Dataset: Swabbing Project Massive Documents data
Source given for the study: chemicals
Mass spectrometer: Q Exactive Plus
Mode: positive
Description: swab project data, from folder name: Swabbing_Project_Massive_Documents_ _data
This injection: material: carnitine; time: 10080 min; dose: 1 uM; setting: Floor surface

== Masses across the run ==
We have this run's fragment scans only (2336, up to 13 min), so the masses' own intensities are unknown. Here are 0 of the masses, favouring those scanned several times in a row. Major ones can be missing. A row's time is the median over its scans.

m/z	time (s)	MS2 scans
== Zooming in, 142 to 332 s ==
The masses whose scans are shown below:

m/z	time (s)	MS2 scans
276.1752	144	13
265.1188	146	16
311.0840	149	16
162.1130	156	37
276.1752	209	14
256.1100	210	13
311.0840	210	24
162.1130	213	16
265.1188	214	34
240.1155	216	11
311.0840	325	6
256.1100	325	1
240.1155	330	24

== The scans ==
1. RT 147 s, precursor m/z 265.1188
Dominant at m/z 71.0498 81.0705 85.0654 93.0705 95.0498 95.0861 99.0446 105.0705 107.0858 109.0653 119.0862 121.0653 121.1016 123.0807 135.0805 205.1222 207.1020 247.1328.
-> Likely Phenylacetylglutamine, NC(=O)CCC(NC(=O)Cc1ccccc1)C(=O)O (C13H16N2O4, [M+H]+). Confidence 0.73. Likely class: Carboxylic acids and derivatives. A better scan would help confirm this.
Peak formulas, by exact mass: 207.1020 C12H15O3+ | 135.0805 C9H11O+ | 121.0653 C8H9O+ | 119.0862 C9H11+ | 109.0653 C7H9O+ | 107.0858 C8H11+ | 105.0705 C8H9+ | 99.0446 C5H7O2+ | 95.0861 C7H11+ | 95.0498 C6H7O+ | 93.0705 C7H9+ | 85.0654 C5H9O+ | 81.0705 C6H9+ | 71.0498 C4H7O+
Candidates for C13H16N2O4 [M+H]+, with the chance of each: Phenylacetylglutamine, NC(=O)CCC(NC(=O)Cc1ccccc1)C(=O)O, p=73% | NC(=O)CCC(NC(=O)C=CC1C=CC=C1)C(=O)O (in silico), p=3% | something else, p=24%

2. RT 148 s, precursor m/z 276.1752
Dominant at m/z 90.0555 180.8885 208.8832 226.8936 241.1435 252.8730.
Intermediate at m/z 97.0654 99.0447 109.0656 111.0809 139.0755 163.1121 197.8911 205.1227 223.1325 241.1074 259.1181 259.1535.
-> Small ions: 99.0447 C5H7O2+, 97.0654 C6H9O+, 90.0555 C3H8NO2+.

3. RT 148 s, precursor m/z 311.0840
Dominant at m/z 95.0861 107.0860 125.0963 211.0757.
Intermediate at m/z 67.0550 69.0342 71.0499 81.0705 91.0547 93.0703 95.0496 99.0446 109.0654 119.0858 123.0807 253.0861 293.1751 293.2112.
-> Tentative composition C12H15N4O4S+. A better scan would help confirm this. Confidence 0.63.
Peak formulas, by exact mass: 125.0963 C8H13O+ | 119.0858 C9H11+ | 109.0654 C7H9O+ | 107.0860 C8H11+ | 99.0446 C5H7O2+ | 95.0861 C7H11+ | 95.0496 C6H7O+ | 93.0703 C7H9+ | 91.0547 C7H7+ | 81.0705 C6H9+ | 71.0499 C4H7O+ | 69.0342 C4H5O+ | 67.0550 C5H7+

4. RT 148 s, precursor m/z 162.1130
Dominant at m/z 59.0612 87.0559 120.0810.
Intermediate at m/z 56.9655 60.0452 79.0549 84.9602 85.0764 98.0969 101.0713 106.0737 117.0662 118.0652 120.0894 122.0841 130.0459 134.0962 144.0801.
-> Tentative composition C7H16NO3+.

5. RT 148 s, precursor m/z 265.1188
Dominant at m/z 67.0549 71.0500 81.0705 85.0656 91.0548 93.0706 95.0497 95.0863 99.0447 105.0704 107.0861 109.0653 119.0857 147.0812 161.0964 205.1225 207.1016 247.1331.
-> Ion formula C13H17N2O4+; adduct and structure open. Confidence 0.98. Likely class: Carboxylic acids and derivatives. A better scan would help confirm this.
Peak formulas, by exact mass: 207.1016 C12H15O3+ | 161.0964 C11H13O+ | 147.0812 C10H11O+ | 119.0857 C9H11+ | 109.0653 C7H9O+ | 107.0861 C8H11+ | 105.0704 C8H9+ | 99.0447 C5H7O2+ | 95.0863 C7H11+ | 95.0497 C6H7O+ | 93.0706 C7H9+ | 91.0548 C7H7+ | 85.0656 C5H9O+ | 81.0705 C6H9+ | 71.0500 C4H7O+ | 67.0549 C5H7+

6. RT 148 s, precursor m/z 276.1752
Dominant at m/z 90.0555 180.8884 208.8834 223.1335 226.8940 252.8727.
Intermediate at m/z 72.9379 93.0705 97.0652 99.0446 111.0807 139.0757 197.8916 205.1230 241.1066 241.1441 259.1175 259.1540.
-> Small ions: 99.0446 C5H7O2+, 93.0705 C7H9+, 90.0555 C3H8NO2+.

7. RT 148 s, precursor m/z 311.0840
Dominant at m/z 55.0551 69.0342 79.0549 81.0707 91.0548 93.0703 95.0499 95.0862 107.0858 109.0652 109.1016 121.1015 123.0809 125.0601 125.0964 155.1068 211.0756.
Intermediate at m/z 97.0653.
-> Tentative composition C12H15N4O4S+. A better scan would help confirm this. Confidence 0.58.
Peak formulas, by exact mass: 155.1068 C9H15O2+ | 125.0964 C8H13O+ | 125.0601 C7H9O2+ | 109.1016 C8H13+ | 109.0652 C7H9O+ | 107.0858 C8H11+ | 97.0653 C6H9O+ | 95.0862 C7H11+ | 95.0499 C6H7O+ | 93.0703 C7H9+ | 91.0548 C7H7+ | 81.0707 C6H9+ | 79.0549 C6H7+ | 69.0342 C4H5O+ | 55.0551 C4H7+

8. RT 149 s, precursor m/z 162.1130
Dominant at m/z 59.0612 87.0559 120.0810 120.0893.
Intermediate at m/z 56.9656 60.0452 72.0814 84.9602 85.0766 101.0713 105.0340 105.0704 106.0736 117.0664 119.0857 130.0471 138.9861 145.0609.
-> Tentative composition C7H16NO3+. Some main peaks are unassigned, so the spectrum may be mixed.

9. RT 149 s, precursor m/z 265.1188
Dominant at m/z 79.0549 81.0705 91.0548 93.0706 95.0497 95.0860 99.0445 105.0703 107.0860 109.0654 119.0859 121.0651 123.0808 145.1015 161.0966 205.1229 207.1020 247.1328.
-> Likely Phenylacetylglutamine, NC(=O)CCC(NC(=O)Cc1ccccc1)C(=O)O (C13H16N2O4, [M+H]+). Confidence 0.73. Likely class: Carboxylic acids and derivatives. A better scan would help confirm this.
Peak formulas, by exact mass: 207.1020 C12H15O3+ | 161.0966 C11H13O+ | 145.1015 C11H13+ | 121.0651 C8H9O+ | 119.0859 C9H11+ | 109.0654 C7H9O+ | 107.0860 C8H11+ | 105.0703 C8H9+ | 99.0445 C5H7O2+ | 95.0860 C7H11+ | 95.0497 C6H7O+ | 93.0706 C7H9+ | 91.0548 C7H7+ benzyl/tropylium | 81.0705 C6H9+ | 79.0549 C6H7+
Candidates for C13H16N2O4 [M+H]+, with the chance of each: Phenylacetylglutamine, NC(=O)CCC(NC(=O)Cc1ccccc1)C(=O)O, p=73% | something else, p=27%

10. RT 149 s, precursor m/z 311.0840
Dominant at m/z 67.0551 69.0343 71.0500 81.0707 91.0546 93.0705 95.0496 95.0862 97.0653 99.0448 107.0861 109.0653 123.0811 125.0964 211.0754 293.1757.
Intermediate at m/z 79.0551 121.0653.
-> Tentative composition C12H15N4O4S+. A better scan would help confirm this. Confidence 0.66.
Peak formulas, by exact mass: 125.0964 C8H13O+ | 121.0653 C8H9O+ | 109.0653 C7H9O+ | 107.0861 C8H11+ | 99.0448 C5H7O2+ | 97.0653 C6H9O+ | 95.0862 C7H11+ | 95.0496 C6H7O+ | 93.0705 C7H9+ | 91.0546 C7H7+ | 81.0707 C6H9+ | 79.0551 C6H7+ | 71.0500 C4H7O+ | 69.0343 C4H5O+ | 67.0551 C5H7+

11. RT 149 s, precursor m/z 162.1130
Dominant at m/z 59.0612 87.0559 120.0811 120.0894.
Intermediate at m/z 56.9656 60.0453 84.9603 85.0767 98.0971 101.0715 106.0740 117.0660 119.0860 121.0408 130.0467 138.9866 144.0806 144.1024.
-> Tentative composition C7H16NO3+. Some main peaks are unassigned, so the spectrum may be mixed.

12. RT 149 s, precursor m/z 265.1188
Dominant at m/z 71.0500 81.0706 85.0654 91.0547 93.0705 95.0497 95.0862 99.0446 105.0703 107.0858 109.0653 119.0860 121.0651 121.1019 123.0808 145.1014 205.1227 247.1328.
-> Likely Phenylacetylglutamine, NC(=O)CCC(NC(=O)Cc1ccccc1)C(=O)O (C13H16N2O4, [M+H]+). Confidence 0.72. Likely class: Carboxylic acids and derivatives. A better scan would help confirm this.
Peak formulas, by exact mass: 145.1014 C11H13+ | 121.0651 C8H9O+ | 119.0860 C9H11+ | 109.0653 C7H9O+ | 107.0858 C8H11+ | 105.0703 C8H9+ | 99.0446 C5H7O2+ | 95.0862 C7H11+ | 95.0497 C6H7O+ | 93.0705 C7H9+ | 91.0547 C7H7+ benzyl/tropylium | 85.0654 C5H9O+ | 81.0706 C6H9+ | 71.0500 C4H7O+
Candidates for C13H16N2O4 [M+H]+, with the chance of each: Phenylacetylglutamine, NC(=O)CCC(NC(=O)Cc1ccccc1)C(=O)O, p=72% | NC(=O)CCC(NC(=O)C=CC1C=CC=C1)C(=O)O (in silico), p=3% | something else, p=25%

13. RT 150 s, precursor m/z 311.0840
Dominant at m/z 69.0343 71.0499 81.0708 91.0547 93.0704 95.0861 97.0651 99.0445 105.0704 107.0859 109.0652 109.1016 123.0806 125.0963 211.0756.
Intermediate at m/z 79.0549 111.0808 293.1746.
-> Tentative composition C12H15N4O4S+. A better scan would help confirm this. Confidence 0.54.
Peak formulas, by exact mass: 125.0963 C8H13O+ | 111.0808 C7H11O+ | 109.1016 C8H13+ | 109.0652 C7H9O+ | 107.0859 C8H11+ | 105.0704 C8H9+ | 99.0445 C5H7O2+ | 97.0651 C6H9O+ | 95.0861 C7H11+ | 93.0704 C7H9+ | 91.0547 C7H7+ | 81.0708 C6H9+ | 79.0549 C6H7+ | 71.0499 C4H7O+ | 69.0343 C4H5O+

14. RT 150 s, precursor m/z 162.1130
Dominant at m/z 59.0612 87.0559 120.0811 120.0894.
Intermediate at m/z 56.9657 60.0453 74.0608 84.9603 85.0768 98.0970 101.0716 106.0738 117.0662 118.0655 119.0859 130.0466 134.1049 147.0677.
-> Tentative composition C7H16NO3+. Some main peaks are unassigned, so the spectrum may be mixed.

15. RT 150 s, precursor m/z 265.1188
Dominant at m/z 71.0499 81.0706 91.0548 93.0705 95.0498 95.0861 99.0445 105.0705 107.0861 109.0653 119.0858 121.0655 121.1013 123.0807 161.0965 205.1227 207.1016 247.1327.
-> Likely Phenylacetylglutamine, NC(=O)CCC(NC(=O)Cc1ccccc1)C(=O)O (C13H16N2O4, [M+H]+). Confidence 0.74. Likely class: Carboxylic acids and derivatives. A better scan would help confirm this.
Peak formulas, by exact mass: 207.1016 C12H15O3+ | 161.0965 C11H13O+ | 121.0655 C8H9O+ | 119.0858 C9H11+ | 109.0653 C7H9O+ | 107.0861 C8H11+ | 105.0705 C8H9+ | 99.0445 C5H7O2+ | 95.0861 C7H11+ | 95.0498 C6H7O+ | 93.0705 C7H9+ | 91.0548 C7H7+ benzyl/tropylium | 81.0706 C6H9+ | 71.0499 C4H7O+
Candidates for C13H16N2O4 [M+H]+, with the chance of each: Phenylacetylglutamine, NC(=O)CCC(NC(=O)Cc1ccccc1)C(=O)O, p=74% | something else, p=26%

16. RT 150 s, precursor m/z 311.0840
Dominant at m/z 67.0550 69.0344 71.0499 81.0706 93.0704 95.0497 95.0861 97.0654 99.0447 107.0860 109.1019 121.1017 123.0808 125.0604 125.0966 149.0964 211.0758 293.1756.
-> Tentative composition C12H15N4O4S+. A better scan would help confirm this. Confidence 0.57.
Peak formulas, by exact mass: 149.0964 C10H13O+ | 125.0966 C8H13O+ | 125.0604 C7H9O2+ | 109.1019 C8H13+ | 107.0860 C8H11+ | 99.0447 C5H7O2+ | 97.0654 C6H9O+ | 95.0861 C7H11+ | 95.0497 C6H7O+ | 93.0704 C7H9+ | 81.0706 C6H9+ | 71.0499 C4H7O+ | 69.0344 C4H5O+ | 67.0550 C5H7+

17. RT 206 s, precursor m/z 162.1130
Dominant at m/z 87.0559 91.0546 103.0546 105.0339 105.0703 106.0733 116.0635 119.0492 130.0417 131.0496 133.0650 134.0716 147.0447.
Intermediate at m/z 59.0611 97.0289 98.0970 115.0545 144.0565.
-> Tentative composition C7H16NO3+. Some main peaks are unassigned, so the spectrum may be mixed.

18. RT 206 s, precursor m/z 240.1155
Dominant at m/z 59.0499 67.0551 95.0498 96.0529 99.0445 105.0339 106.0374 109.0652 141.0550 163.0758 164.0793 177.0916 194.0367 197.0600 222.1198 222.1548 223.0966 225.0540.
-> Tentative composition C13H19ClNO+.

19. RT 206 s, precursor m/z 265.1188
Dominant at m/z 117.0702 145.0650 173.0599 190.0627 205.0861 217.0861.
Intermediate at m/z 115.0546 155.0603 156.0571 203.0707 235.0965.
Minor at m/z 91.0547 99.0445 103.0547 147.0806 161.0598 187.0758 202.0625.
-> C13H17N2O4+; most likely C13H16N2O4 as [M+H]+. No structure assigned. Confidence 0.76.
Peak formulas, by exact mass: 205.0861 C12H13O3+ | 203.0707 C12H11O3+ | 190.0627 C11H10O3+• | 187.0758 C12H11O2+ | 173.0599 C11H9O2+ | 161.0598 C10H9O2+ | 156.0571 C11H8O+• | 155.0603 C10H7N2+ | 147.0806 C10H11O+ | 145.0650 C10H9O+ | 117.0702 C9H9+ | 115.0546 C9H7+ | 99.0445 C5H7O2+

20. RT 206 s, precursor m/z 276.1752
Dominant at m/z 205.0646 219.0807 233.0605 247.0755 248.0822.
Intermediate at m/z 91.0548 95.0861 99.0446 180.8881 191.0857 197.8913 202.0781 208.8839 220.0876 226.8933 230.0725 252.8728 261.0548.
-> Small ions: 95.0861 C7H11+, 91.0548 C7H7+.

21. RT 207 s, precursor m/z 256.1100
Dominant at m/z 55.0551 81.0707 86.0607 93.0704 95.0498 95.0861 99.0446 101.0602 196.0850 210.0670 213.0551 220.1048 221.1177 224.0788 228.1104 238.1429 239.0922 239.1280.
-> Mass differences fit C2H6O to 210.0670. Small ions: 95.0861 C7H11+, 95.0498 C6H7O+, 93.0704 C7H9+, 86.0607 C4H8NO+, 81.0707 C6H9+, 55.0551 C4H7+.

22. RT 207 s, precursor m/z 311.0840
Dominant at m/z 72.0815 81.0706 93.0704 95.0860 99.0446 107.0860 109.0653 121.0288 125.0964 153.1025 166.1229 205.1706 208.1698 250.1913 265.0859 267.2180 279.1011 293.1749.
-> Small ions: 107.0860 C8H11+, 95.0860 C7H11+, 93.0704 C7H9+, 81.0706 C6H9+, 72.0815 C4H10N+.

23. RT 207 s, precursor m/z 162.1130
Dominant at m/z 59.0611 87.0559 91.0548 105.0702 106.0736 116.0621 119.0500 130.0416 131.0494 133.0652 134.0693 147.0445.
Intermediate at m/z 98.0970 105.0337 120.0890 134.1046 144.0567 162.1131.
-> Tentative composition C7H16NO3+. Some main peaks are unassigned, so the spectrum may be mixed.

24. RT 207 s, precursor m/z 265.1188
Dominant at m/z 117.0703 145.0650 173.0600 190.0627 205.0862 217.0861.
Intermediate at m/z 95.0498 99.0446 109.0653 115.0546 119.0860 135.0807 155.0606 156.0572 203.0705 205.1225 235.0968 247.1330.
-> C13H17N2O4+; most likely C13H16N2O4 as [M+H]+. No structure assigned. Confidence 0.75.
Peak formulas, by exact mass: 205.0862 C12H13O3+ | 203.0705 C12H11O3+ | 190.0627 C11H10O3+• | 173.0600 C11H9O2+ | 156.0572 C11H8O+• | 155.0606 C10H7N2+ | 145.0650 C10H9O+ | 135.0807 C9H11O+ | 119.0860 C9H11+ | 117.0703 C9H9+ | 115.0546 C9H7+ | 109.0653 C7H9O+ | 99.0446 C5H7O2+ | 95.0498 C6H7O+

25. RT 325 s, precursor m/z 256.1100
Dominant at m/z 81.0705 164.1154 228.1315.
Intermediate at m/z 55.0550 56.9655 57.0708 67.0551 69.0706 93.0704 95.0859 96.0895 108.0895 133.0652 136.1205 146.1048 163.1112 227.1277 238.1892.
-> Tentative composition C13H19ClNO2+. This spectrum alone may not be enough to confirm it. Some main peaks are unassigned, so the spectrum may be mixed.

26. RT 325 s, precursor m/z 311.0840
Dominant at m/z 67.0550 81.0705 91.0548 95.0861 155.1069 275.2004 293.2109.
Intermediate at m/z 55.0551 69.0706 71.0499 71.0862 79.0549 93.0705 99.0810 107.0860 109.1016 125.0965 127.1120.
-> Small ions: 109.1016 C8H13+, 107.0860 C8H11+, 95.0861 C7H11+, 93.0705 C7H9+, 91.0548 C7H7+, 81.0705 C6H9+, 79.0549 C6H7+, 71.0862 C5H11+, 71.0499 C4H7O+, 69.0706 C5H9+, 67.0550 C5H7+, 55.0551 C4H7+. Often a marker: 91.0548 (benzyl or tropylium); isomers are possible.

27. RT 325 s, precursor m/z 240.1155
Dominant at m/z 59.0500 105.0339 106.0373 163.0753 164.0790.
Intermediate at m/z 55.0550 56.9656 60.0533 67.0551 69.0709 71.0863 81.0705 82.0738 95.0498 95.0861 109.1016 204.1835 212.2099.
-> Tentative composition C13H19ClNO+. Confidence 0.69. Likely class: Benzene and substituted derivatives. A better scan would help confirm this.
Peak formulas, by exact mass: 109.1016 C8H13+ | 105.0339 C7H5O+ | 95.0861 C7H11+ | 95.0498 C6H7O+ | 81.0705 C6H9+ | 71.0863 C5H11+ | 69.0709 C5H9+ | 67.0551 C5H7+ | 59.0500 C3H7O+ | 55.0550 C4H7+

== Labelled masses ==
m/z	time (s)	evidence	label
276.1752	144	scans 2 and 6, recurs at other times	unassigned (perhaps background, or a peak's tail)
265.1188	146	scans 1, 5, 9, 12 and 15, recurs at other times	likely Phenylacetylglutamine, C13H16N2O4 [M+H]+ (perhaps background, or a peak's tail)
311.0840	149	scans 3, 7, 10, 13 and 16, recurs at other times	tentatively C12H15N4O4S+ (perhaps background, or a peak's tail)
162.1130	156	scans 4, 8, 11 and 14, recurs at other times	tentatively C7H16NO3+ (perhaps background, or a peak's tail)
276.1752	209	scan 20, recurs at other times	unassigned (perhaps background, or a peak's tail)
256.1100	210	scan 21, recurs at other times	unassigned (perhaps background, or a peak's tail)
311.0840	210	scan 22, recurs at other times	unassigned (perhaps background, or a peak's tail)
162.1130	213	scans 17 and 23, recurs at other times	tentatively C7H16NO3+ (the spectrum may be mixed) (perhaps background, or a peak's tail)
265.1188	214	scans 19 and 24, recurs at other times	probably C13H16N2O4 [M+H]+ (perhaps background, or a peak's tail)
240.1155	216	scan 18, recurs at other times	tentatively C13H19ClNO+ (perhaps background, or a peak's tail)
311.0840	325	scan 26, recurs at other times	unassigned (perhaps background, or a peak's tail)
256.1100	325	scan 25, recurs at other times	tentatively C13H19ClNO2+ (the spectrum may be mixed) (perhaps background, or a peak's tail)
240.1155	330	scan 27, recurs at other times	tentatively C13H19ClNO+ (perhaps background, or a peak's tail)